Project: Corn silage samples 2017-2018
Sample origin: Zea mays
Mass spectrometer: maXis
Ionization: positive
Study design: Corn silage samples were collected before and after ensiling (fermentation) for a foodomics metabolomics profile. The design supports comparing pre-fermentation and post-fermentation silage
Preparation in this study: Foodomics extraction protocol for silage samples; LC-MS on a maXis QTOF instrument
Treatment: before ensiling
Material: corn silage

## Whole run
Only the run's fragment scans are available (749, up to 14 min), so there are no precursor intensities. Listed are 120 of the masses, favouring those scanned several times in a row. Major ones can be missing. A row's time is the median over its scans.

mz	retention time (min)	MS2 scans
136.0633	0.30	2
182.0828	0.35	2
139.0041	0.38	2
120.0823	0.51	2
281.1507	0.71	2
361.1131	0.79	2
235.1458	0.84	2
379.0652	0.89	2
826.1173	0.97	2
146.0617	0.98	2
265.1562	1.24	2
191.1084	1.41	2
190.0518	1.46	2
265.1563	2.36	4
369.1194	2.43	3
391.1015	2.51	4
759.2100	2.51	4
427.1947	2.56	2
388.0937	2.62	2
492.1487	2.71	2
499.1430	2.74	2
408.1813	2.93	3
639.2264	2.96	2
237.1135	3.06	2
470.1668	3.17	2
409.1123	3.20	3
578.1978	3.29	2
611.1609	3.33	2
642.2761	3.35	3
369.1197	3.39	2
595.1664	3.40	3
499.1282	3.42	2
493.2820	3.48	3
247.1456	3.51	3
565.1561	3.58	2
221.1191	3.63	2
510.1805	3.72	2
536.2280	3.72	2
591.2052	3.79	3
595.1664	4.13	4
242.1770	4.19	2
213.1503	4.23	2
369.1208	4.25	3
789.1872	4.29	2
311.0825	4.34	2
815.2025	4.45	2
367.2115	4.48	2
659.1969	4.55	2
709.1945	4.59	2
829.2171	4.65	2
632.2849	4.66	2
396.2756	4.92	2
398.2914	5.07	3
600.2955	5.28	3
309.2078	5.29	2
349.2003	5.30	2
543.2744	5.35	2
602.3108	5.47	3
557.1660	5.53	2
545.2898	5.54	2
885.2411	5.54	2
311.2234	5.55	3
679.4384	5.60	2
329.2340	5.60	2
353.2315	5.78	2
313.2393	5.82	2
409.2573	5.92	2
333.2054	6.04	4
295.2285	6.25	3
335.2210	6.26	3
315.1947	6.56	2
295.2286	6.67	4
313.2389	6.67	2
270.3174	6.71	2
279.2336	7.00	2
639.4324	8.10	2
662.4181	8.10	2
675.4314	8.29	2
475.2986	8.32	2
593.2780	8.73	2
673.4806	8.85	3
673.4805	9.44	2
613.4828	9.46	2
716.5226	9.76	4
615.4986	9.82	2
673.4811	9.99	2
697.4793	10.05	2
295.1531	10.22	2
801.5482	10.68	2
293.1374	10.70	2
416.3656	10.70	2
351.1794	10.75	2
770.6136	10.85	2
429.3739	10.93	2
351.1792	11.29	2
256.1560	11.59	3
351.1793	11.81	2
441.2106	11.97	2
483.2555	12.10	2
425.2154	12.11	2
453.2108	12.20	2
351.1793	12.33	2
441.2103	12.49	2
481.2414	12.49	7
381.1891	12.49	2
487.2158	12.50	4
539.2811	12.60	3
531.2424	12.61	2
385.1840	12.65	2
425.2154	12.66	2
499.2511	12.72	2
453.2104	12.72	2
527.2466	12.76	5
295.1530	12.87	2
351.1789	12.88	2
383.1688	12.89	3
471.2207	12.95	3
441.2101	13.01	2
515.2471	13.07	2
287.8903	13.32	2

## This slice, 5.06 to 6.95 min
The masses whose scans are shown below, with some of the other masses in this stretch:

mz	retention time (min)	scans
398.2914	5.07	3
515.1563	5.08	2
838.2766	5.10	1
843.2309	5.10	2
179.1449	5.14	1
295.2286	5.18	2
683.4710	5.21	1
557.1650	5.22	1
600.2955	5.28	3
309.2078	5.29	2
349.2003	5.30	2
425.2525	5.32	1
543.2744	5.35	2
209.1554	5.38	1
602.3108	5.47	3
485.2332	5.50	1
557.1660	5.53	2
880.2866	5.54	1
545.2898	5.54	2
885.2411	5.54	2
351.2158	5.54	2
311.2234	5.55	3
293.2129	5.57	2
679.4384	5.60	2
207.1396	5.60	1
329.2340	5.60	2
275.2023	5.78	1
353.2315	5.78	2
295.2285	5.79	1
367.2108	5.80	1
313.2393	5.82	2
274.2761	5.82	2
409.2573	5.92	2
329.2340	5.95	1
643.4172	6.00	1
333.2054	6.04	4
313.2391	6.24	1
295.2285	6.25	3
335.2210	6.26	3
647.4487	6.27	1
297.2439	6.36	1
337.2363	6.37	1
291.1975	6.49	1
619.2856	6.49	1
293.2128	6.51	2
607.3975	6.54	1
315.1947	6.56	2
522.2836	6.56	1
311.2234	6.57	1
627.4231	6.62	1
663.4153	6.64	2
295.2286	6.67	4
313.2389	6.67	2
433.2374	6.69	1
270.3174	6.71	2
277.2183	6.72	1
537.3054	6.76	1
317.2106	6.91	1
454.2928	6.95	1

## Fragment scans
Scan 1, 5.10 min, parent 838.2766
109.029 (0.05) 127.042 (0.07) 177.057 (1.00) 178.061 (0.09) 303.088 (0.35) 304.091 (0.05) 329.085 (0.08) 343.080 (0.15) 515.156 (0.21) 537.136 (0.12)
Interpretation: Fragment formulas: 303.088 C16H15O6+, 177.057 C10H9O3+. Smiglaside C (Not validated), COc1cc(C=CC(=O)OCC2OC(CO)(OC3OC(COC(C)=O)C(OC(C)=O)C(O)C3OC(C)=O)C(OC(=O)C=Cc3ccc(O)c(OC)c3)C2O)ccc1O or a close isomer (C38H44O20, [M+NH4]+). Likely class: Carboxylic acids and derivatives.
Ranked candidates for C38H44O20 [M+NH4]+: Smiglaside C (Not validated), COc1cc(C=CC(=O)OCC2OC(CO)(OC3OC(COC(C)=O)C(OC(C)=O)C(O)C3OC(C)=O)C(OC(=O)C=Cc3ccc(O)c(OC)c3)C2O)ccc1O 0.33; COc1cc(C=CC(=O)OCC2OC(COC(C)=O)(OC3OC(COC(C)=O)C(O)C(O)C3O)C(OC(=O)C=Cc3ccc(O)c(OC)c3)C2OC(C)=O)ccc1O 0.03; not listed 0.64

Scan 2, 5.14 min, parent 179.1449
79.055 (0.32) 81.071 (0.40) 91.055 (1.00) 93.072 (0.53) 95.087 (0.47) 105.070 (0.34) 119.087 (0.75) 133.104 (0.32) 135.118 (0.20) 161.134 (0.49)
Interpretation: Peaks explained: 161.134 C12H17+, 119.087 C9H11+, 95.087 C7H11+, 93.072 C7H9+, 91.055 C7H7+, 81.071 C6H9+. Composition C12H19O+; not identified further.

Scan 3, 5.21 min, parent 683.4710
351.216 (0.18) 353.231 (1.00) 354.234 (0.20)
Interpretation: Ion formula probably C36H68NaO10+.

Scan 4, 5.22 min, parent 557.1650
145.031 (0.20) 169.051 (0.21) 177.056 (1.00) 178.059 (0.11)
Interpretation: Assigned product ions: 177.056 C10H9O3+, 169.051 C8H9O4+. Composition C28H29O12+; not identified further. Likely class: Cinnamic acids and derivatives.

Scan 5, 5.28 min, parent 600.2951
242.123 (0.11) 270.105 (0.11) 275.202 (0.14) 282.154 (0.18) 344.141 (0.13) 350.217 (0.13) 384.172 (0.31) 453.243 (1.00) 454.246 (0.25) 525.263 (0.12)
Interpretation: Formula candidates: C29H47NO10P+ 0.19. Losses from the precursor: C2H5NO2 to 525.263.

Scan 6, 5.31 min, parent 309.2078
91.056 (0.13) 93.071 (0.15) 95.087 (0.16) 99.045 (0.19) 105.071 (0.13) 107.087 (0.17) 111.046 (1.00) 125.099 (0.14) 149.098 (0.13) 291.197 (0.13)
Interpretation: Peaks explained: 111.046 C6H7O2+, 107.087 C8H11+, 99.045 C5H7O2+. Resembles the [M+H-H2O]+ spectrum of FA 18:3;O2 (m/z 293.2111); the precursor differs by +O. (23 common, 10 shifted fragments) Ion formula C18H29O4+. Treat the relationship as a lead only.

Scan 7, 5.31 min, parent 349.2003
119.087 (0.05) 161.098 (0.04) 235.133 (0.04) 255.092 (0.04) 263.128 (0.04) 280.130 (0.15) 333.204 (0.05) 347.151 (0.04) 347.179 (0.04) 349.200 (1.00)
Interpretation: Composition C18H30NaO5+; not identified further. Another ion of the same compound would help confirm this.

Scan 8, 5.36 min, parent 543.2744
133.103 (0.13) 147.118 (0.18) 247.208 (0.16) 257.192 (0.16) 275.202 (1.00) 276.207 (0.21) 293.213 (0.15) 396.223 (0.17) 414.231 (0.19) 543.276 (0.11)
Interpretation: Losses from the precursor: C5H7NO3 to 414.231.

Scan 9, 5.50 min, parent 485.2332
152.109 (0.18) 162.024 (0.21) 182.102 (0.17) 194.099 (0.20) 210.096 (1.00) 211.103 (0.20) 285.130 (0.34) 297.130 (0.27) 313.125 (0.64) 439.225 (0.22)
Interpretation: Formula candidates: C23H37N2O7S+ 0.23.

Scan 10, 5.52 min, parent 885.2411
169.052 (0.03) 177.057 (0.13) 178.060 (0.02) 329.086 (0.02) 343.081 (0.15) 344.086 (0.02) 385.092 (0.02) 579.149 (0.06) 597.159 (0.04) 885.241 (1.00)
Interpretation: Fragments: 177.057 C10H9O3+, 169.052 C8H9O4+. COc1cc(C=CC(=O)OCC2OC(COC(C)=O)(OC3OC(COC(C)=O)C(OC(C)=O)C(O)C3OC(C)=O)C(OC(=O)C=Cc3ccc(O)c(OC)c3)C2O)ccc1O or a close isomer (C40H46O21, [M+Na]+). Likely class: Carboxylic acids and derivatives.
Ranked candidates for C40H46O21 [M+Na]+: COc1cc(C=CC(=O)OCC2OC(COC(C)=O)(OC3OC(COC(C)=O)C(OC(C)=O)C(O)C3OC(C)=O)C(OC(=O)C=Cc3ccc(O)c(OC)c3)C2O)ccc1O 0.17; COc1cc(C=CC(=O)OCC2OC(COC(C)=O)(OC3OC(COC(C)=O)C(O)C(OC(C)=O)C3OC(C)=O)C(OC(=O)C=Cc3ccc(O)c(OC)c3)C2O)ccc1O 0.10; COc1cc(C=CC(=O)OCC2OC(COC(C)=O)(OC3OC(COC(C)=O)C(OC(C)=O)C(OC(C)=O)C3O)C(OC(=O)C=Cc3ccc(O)c(OC)c3)C2O)ccc1O 0.06; COc1cc(C=CC(=O)OCC2OC(CO)(OC3OC(COC(C)=O)C(OC(C)=O)C(O)C3OC(C)=O)C(OC(=O)C=Cc3ccc(OC(C)=O)c(OC)c3)C2O)ccc1O (in silico) 0.04; not listed 0.63

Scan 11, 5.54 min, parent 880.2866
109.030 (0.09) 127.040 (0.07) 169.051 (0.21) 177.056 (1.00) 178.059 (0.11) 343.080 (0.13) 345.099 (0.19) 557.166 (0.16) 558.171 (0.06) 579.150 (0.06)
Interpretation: Appears at about the same time as scan 10, and the two masses fit one molecule, C40H46O21, as [M+Na]+ there and [M+NH4]+ here. From this scan alone: Assigned product ions: 177.056 C10H9O3+, 169.051 C8H9O4+, 127.040 C6H7O3+, 109.030 C6H5O2+. [M+NH4]+ of C40H46O21; a weak lead is COc1cc(C=CC(=O)OCC2OC(COC(C)=O)(OC3OC(COC(C)=O)C(O)C(OC(C)=O)C3OC(C)=O)C(OC(=O)C=Cc3ccc(O)c(OC)c3)C2O)ccc1O or something close to it. Likely class: Carboxylic acids and derivatives.

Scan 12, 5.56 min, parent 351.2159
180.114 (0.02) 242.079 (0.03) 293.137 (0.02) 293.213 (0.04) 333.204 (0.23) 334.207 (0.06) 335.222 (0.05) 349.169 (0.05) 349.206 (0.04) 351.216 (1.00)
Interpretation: Likely formula C18H32O5 ([M+Na]+, ion C18H32NaO5+). Another ion of the same compound would help confirm this.

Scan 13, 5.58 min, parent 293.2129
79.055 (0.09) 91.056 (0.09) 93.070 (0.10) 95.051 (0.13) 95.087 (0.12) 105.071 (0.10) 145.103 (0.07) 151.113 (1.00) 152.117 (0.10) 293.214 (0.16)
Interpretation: Fragment formulas: 151.113 C10H15O+, 105.071 C8H9+, 95.087 C7H11+, 95.051 C6H7O+, 93.070 C7H9+, 91.056 C7H7+. Composition C18H29O3+; not identified further.

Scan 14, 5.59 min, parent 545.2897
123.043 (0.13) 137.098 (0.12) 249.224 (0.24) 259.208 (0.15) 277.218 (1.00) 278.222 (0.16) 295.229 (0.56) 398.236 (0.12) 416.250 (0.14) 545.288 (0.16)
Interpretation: Assigned ions: 259.208 C18H27O+, 249.224 C17H29O+, 137.098 C9H13O+. Ion formula probably C26H45N2O8S+.

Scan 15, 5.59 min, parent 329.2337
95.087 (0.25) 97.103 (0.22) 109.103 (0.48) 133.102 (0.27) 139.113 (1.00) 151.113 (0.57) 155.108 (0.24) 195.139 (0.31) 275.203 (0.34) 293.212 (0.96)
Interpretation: Appears at about the same time as scan 12, and together they fit one molecule, C18H32O5, as [M+Na]+ there and [M+H]+ here. So this ion is probably C18H33O5+.

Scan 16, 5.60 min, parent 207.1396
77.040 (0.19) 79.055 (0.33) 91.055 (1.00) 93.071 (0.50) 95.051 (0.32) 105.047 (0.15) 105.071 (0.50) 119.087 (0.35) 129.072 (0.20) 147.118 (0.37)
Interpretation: Peaks explained: 147.118 C11H15+, 119.087 C9H11+, 105.071 C8H9+, 93.071 C7H9+, 91.055 C7H7+, 79.055 C6H7+. Composition C13H19O2+; not identified further.

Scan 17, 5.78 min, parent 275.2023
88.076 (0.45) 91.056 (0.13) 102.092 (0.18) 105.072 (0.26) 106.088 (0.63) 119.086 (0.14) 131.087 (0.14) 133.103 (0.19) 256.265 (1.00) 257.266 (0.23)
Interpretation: Ion formula probably C18H27O2+. A better scan would help confirm this.

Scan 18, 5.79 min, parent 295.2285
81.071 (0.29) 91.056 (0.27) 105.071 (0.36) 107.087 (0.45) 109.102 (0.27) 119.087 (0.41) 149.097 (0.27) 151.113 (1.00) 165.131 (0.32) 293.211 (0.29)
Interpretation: Assigned ions: 151.113 C10H15O+, 107.087 C8H11+. Composition C18H31O3+; not identified further.

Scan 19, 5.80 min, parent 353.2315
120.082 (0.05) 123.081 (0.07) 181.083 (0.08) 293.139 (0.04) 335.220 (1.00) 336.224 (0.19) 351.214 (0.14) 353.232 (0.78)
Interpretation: Formula candidates: C15H33N2O7+ 0.18. Losses from the precursor: H2O to 335.220.

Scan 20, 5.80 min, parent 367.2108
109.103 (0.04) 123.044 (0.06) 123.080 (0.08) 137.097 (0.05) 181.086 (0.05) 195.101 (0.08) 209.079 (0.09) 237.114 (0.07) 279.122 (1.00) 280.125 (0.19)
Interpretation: Ion formula probably C18H32NaO6+. This spectrum alone may not be enough to confirm it.

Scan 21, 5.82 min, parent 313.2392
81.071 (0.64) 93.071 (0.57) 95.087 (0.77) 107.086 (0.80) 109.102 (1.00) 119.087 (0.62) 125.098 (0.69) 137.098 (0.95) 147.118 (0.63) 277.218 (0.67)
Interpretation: Peaks explained: 137.098 C9H13O+, 109.102 C8H13+, 107.086 C8H11+. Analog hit: FA 18:2;O3 | [M+H-H2O]+ | delta +2.0157 | +H2. (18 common, 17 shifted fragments) Ion formula C18H33O4+. The formula is firmer than the structure.

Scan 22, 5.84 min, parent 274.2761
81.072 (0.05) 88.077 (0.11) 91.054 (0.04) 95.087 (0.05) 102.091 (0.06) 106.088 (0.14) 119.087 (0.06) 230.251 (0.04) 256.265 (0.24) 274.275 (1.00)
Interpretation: Peaks explained: 256.265 C16H34NO+, 230.251 C14H32NO+, 95.087 C7H11+, 81.072 C6H9+. Composition C16H36NO2+; not identified further.

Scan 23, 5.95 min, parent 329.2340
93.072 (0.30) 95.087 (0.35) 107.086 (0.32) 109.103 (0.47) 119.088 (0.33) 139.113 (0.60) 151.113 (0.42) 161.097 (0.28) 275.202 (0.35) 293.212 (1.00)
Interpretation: Assigned ions: 293.212 C18H29O3+, 139.113 C9H15O+, 109.103 C8H13+. Composition C18H33O5+; not identified further.

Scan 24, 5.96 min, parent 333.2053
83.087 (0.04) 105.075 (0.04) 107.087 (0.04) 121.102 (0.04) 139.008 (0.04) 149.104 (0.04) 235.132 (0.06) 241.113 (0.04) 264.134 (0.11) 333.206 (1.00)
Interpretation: Composition C18H30NaO4+; not identified further. Another ion of the same compound would help confirm this.

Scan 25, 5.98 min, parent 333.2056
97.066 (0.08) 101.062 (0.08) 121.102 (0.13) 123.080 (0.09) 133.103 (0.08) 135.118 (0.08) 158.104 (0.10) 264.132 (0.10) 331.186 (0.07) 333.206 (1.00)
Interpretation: Composition C18H30NaO4+; not identified further. Another ion of the same compound would help confirm this.

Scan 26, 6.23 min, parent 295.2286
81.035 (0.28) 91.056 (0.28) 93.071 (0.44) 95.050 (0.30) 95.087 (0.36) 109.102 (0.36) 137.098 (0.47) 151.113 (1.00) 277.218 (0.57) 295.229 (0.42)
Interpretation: Fragment formulas: 277.218 C18H29O2+, 151.113 C10H15O+, 137.098 C9H13O+, 109.102 C8H13+, 95.087 C7H11+, 93.071 C7H9+. Composition C18H31O3+; not identified further.

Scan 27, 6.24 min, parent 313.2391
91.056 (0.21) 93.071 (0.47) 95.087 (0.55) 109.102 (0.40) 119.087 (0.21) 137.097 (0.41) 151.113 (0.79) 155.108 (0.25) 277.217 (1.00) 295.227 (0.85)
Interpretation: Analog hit: FA 18:2;O3 | [M+H-H2O]+ | delta +2.0157 | +H2. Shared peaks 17, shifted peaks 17. Ion formula C18H33O4+. Treat the relationship as a lead only.

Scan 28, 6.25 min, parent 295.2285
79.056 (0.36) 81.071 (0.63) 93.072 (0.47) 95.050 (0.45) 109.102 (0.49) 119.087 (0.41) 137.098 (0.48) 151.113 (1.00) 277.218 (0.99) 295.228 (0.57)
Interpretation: Assigned ions: 277.218 C18H29O2+, 151.113 C10H15O+, 137.098 C9H13O+, 109.102 C8H13+, 93.072 C7H9+, 81.071 C6H9+. Composition C18H31O3+; not identified further.

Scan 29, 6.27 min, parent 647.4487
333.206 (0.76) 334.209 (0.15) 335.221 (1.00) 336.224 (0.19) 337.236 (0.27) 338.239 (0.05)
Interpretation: Fragments: 337.236 C18H34NaO4+, 335.221 C18H32NaO4+, 333.206 C18H30NaO4+. Ion formula probably C36H64NaO8+.

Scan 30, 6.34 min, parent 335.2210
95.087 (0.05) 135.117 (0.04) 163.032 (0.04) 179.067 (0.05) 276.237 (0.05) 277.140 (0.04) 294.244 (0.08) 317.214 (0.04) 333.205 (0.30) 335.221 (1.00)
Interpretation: Composition C18H32NaO4+; not identified further. Another ion of the same compound would help confirm this.

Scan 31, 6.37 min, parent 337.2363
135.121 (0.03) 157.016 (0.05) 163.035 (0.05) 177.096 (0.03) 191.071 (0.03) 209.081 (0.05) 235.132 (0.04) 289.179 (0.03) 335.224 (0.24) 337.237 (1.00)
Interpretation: Ion formula probably C18H34NaO4+. Another ion of the same compound would help confirm this.

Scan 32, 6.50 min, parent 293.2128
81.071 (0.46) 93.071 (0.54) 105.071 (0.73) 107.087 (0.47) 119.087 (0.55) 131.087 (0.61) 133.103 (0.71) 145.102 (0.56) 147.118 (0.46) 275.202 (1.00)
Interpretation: Fragments: 275.202 C18H27O2+, 133.103 C10H13+, 105.071 C8H9+. Likely formula C18H28O3 ([M+H]+, ion C18H29O3+).
Ranked candidates for C18H28O3 [M+H]+: 10-OPDA, CCC=CCC1C=CC(=O)C1CCCCCCCC(=O)O 0.11; 8-[3-oxo-2-[(E)-pent-2-enyl]cyclopenten-1-yl]octanoic acid, CCC=CCC1=C(CCCCCCCC(=O)O)CCC1=O 0.11; not listed 0.78

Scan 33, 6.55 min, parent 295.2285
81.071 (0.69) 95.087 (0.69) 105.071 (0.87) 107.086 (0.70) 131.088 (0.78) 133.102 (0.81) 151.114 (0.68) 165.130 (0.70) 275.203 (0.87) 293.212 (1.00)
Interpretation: Fragment formulas: 165.130 C11H17O+, 133.102 C10H13+, 131.088 C10H11+, 107.086 C8H11+, 105.071 C8H9+, 95.087 C7H11+. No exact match. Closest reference: FA 18:2;O3 ([M+H-H2O]+ 311.2217), shifted by -15.9949 (-O). 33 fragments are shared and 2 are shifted. That gives C18H31O3+. The scaffold is a hypothesis.

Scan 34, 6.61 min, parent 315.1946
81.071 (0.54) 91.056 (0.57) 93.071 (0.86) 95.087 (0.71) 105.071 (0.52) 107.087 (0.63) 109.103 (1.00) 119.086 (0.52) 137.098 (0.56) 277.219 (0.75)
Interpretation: Appears at about the same time as scan 32, and together they fit one molecule, C18H28O3, as [M+H]+ there and [M+Na]+ here. Going by this scan only: Assigned product ions: 109.103 C8H13+, 107.087 C8H11+, 95.087 C7H11+, 93.071 C7H9+. Ion formula probably C20H27O3+.

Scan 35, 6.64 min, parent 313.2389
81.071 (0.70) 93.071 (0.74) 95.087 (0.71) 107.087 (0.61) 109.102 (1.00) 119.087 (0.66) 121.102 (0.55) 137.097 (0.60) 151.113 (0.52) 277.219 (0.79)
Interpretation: Fragments: 277.219 C18H29O2+, 109.102 C8H13+, 93.071 C7H9+. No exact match. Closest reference: FA 18:2;O3 ([M+H-H2O]+ 311.2217), shifted by +2.0157 (+H2). 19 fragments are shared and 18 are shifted. Ion formula C18H33O4+. Likely change: two more hydrogens (a reduced form). Treat the relationship as a lead only.

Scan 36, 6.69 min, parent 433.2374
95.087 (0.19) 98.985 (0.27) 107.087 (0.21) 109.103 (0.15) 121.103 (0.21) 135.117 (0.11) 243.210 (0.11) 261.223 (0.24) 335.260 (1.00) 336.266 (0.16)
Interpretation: Assigned ions: 335.260 C21H35O3+, 261.223 C18H29O+, 121.103 C9H13+, 98.985 H4O4P+. Likely formula C21H37O7P ([M+H]+, ion C21H38O7P+). Likely class: Glycerophospholipids.

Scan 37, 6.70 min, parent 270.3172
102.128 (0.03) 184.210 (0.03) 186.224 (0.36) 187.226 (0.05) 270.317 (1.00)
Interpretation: Fragment formulas: 186.224 C12H28N+, 184.210 C12H26N+, 102.128 C6H16N+. Composition C18H40N+; not identified further. Likely class: Organonitrogen compounds.

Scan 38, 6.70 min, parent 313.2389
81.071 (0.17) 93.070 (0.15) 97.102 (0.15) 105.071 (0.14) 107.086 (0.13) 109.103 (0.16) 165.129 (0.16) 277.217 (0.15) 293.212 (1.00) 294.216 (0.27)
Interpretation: Peaks explained: 165.129 C11H17O+, 109.103 C8H13+, 81.071 C6H9+. Likely formula C18H32O4 ([M+H]+, ion C18H33O4+).

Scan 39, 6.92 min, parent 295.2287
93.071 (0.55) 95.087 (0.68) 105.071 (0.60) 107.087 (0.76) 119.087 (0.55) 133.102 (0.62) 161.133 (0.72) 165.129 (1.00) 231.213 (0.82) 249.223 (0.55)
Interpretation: This mass peaks at the same time as that of scan 38, and the two masses fit one molecule, C18H32O4, as [M+H]+ there and [M+H-H2O]+ here. So this ion is probably C18H31O3+.
Ranked candidates for C18H30O3 [M+H]+: 8-[(1R,5R)-4-oxo-5-pentylcyclopent-2-en-1-yl]octanoic acid, CCCCCC1C(=O)C=CC1CCCCCCCC(=O)O 0.06; 8-((1R,5S)-2-oxo-5-pentylcyclopent-3-en-1-yl)octanoic acid, CCCCCC1C=CC(=O)C1CCCCCCCC(=O)O 0.06; not listed 0.88

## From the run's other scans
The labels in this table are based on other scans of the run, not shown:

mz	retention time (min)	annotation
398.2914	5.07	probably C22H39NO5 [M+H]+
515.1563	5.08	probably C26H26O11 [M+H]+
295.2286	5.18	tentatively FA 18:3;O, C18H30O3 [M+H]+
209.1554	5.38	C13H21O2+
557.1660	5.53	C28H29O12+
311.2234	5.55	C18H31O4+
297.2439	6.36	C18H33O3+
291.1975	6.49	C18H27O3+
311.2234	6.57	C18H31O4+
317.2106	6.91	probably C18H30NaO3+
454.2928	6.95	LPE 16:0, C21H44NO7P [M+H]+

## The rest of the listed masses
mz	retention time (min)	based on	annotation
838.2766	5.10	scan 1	Smiglaside C (Not validated) or an isomer, C38H44O20 [M+NH4]+
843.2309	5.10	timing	probably [M+Na]+ of the molecule that gives 838.2766 (Smiglaside C (Not validated) or an isomer)
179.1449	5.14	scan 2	C12H19O+
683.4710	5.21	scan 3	tentatively C36H68NaO10+
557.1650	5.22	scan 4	C28H29O12+
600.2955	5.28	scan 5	unassigned
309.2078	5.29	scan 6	C18H29O4+
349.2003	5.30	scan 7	probably C18H30NaO5+
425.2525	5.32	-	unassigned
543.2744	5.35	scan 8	unassigned
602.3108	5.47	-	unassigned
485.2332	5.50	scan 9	unassigned
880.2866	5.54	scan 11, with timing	tentatively COc1cc(C=CC(=O)OCC2OC(COC(C)=O)(OC3OC(COC(C)=O)C(O)C(OC(C)=O)C3OC(C)=O)C(OC(=O)C=Cc3ccc(O)c(OC)c3)C2O)ccc1O or an isomer, C40H46O21 [M+NH4]+, though it may just be [M+NH4]+ of the molecule that gives 885.2411 (C40H46O21)
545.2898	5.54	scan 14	tentatively C26H45N2O8S+
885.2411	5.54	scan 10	COc1cc(C=CC(=O)OCC2OC(COC(C)=O)(OC3OC(COC(C)=O)C(OC(C)=O)C(O)C3OC(C)=O)C(OC(=O)C=Cc3ccc(O)c(OC)c3)C2O)ccc1O or an isomer, C40H46O21 [M+Na]+
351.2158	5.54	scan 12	probably C18H32O5 [M+Na]+
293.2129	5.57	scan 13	C18H29O3+
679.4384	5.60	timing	probably [2M+Na]+ of the molecule that gives 351.2158 (C18H32O5)
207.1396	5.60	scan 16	C13H19O2+
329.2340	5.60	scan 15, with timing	probably [M+H]+ of the molecule that gives 351.2158 (C18H32O5)
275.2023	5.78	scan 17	tentatively C18H27O2+
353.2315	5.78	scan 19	unassigned
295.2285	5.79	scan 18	C18H31O3+
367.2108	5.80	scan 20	tentatively C18H32NaO6+
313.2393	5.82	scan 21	C18H33O4+
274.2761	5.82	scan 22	C16H36NO2+
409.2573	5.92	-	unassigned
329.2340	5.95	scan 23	C18H33O5+
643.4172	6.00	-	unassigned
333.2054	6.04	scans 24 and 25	probably C18H30NaO4+
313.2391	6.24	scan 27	C18H33O4+
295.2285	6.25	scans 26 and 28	C18H31O3+
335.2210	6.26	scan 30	probably C18H32NaO4+
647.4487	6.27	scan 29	tentatively C36H64NaO8+
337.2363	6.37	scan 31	tentatively C18H34NaO4+
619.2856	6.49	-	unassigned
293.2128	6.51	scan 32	probably C18H28O3 [M+H]+
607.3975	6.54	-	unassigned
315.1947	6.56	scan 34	tentatively C20H27O3+
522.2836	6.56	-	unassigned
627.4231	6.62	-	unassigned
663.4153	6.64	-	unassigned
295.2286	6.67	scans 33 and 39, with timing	probably [M+H-H2O]+ of the molecule that gives 313.2389 (C18H32O4)
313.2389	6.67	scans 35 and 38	probably C18H32O4 [M+H]+
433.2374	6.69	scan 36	probably C21H37O7P [M+H]+
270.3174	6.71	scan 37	C18H40N+
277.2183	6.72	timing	probably [M+H-2H2O]+ of the molecule that gives 313.2389 (C18H32O4)
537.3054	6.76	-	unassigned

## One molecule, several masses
- At 5.10 min, 2 masses probably come from one molecule, Smiglaside C (Not validated) or an isomer (C38H44O20): 838.2766 [M+NH4]+ and 843.2309 [M+Na]+.
- At 5.54 min, 3 masses probably come from one molecule, C18H32O5: 351.2158 [M+Na]+, 329.2340 [M+H]+ and 679.4384 [2M+Na]+.
- At 6.67 min, 3 masses probably come from one molecule, C18H32O4: 313.2389 [M+H]+, 295.2286 [M+H-H2O]+ and 277.2183 [M+H-2H2O]+.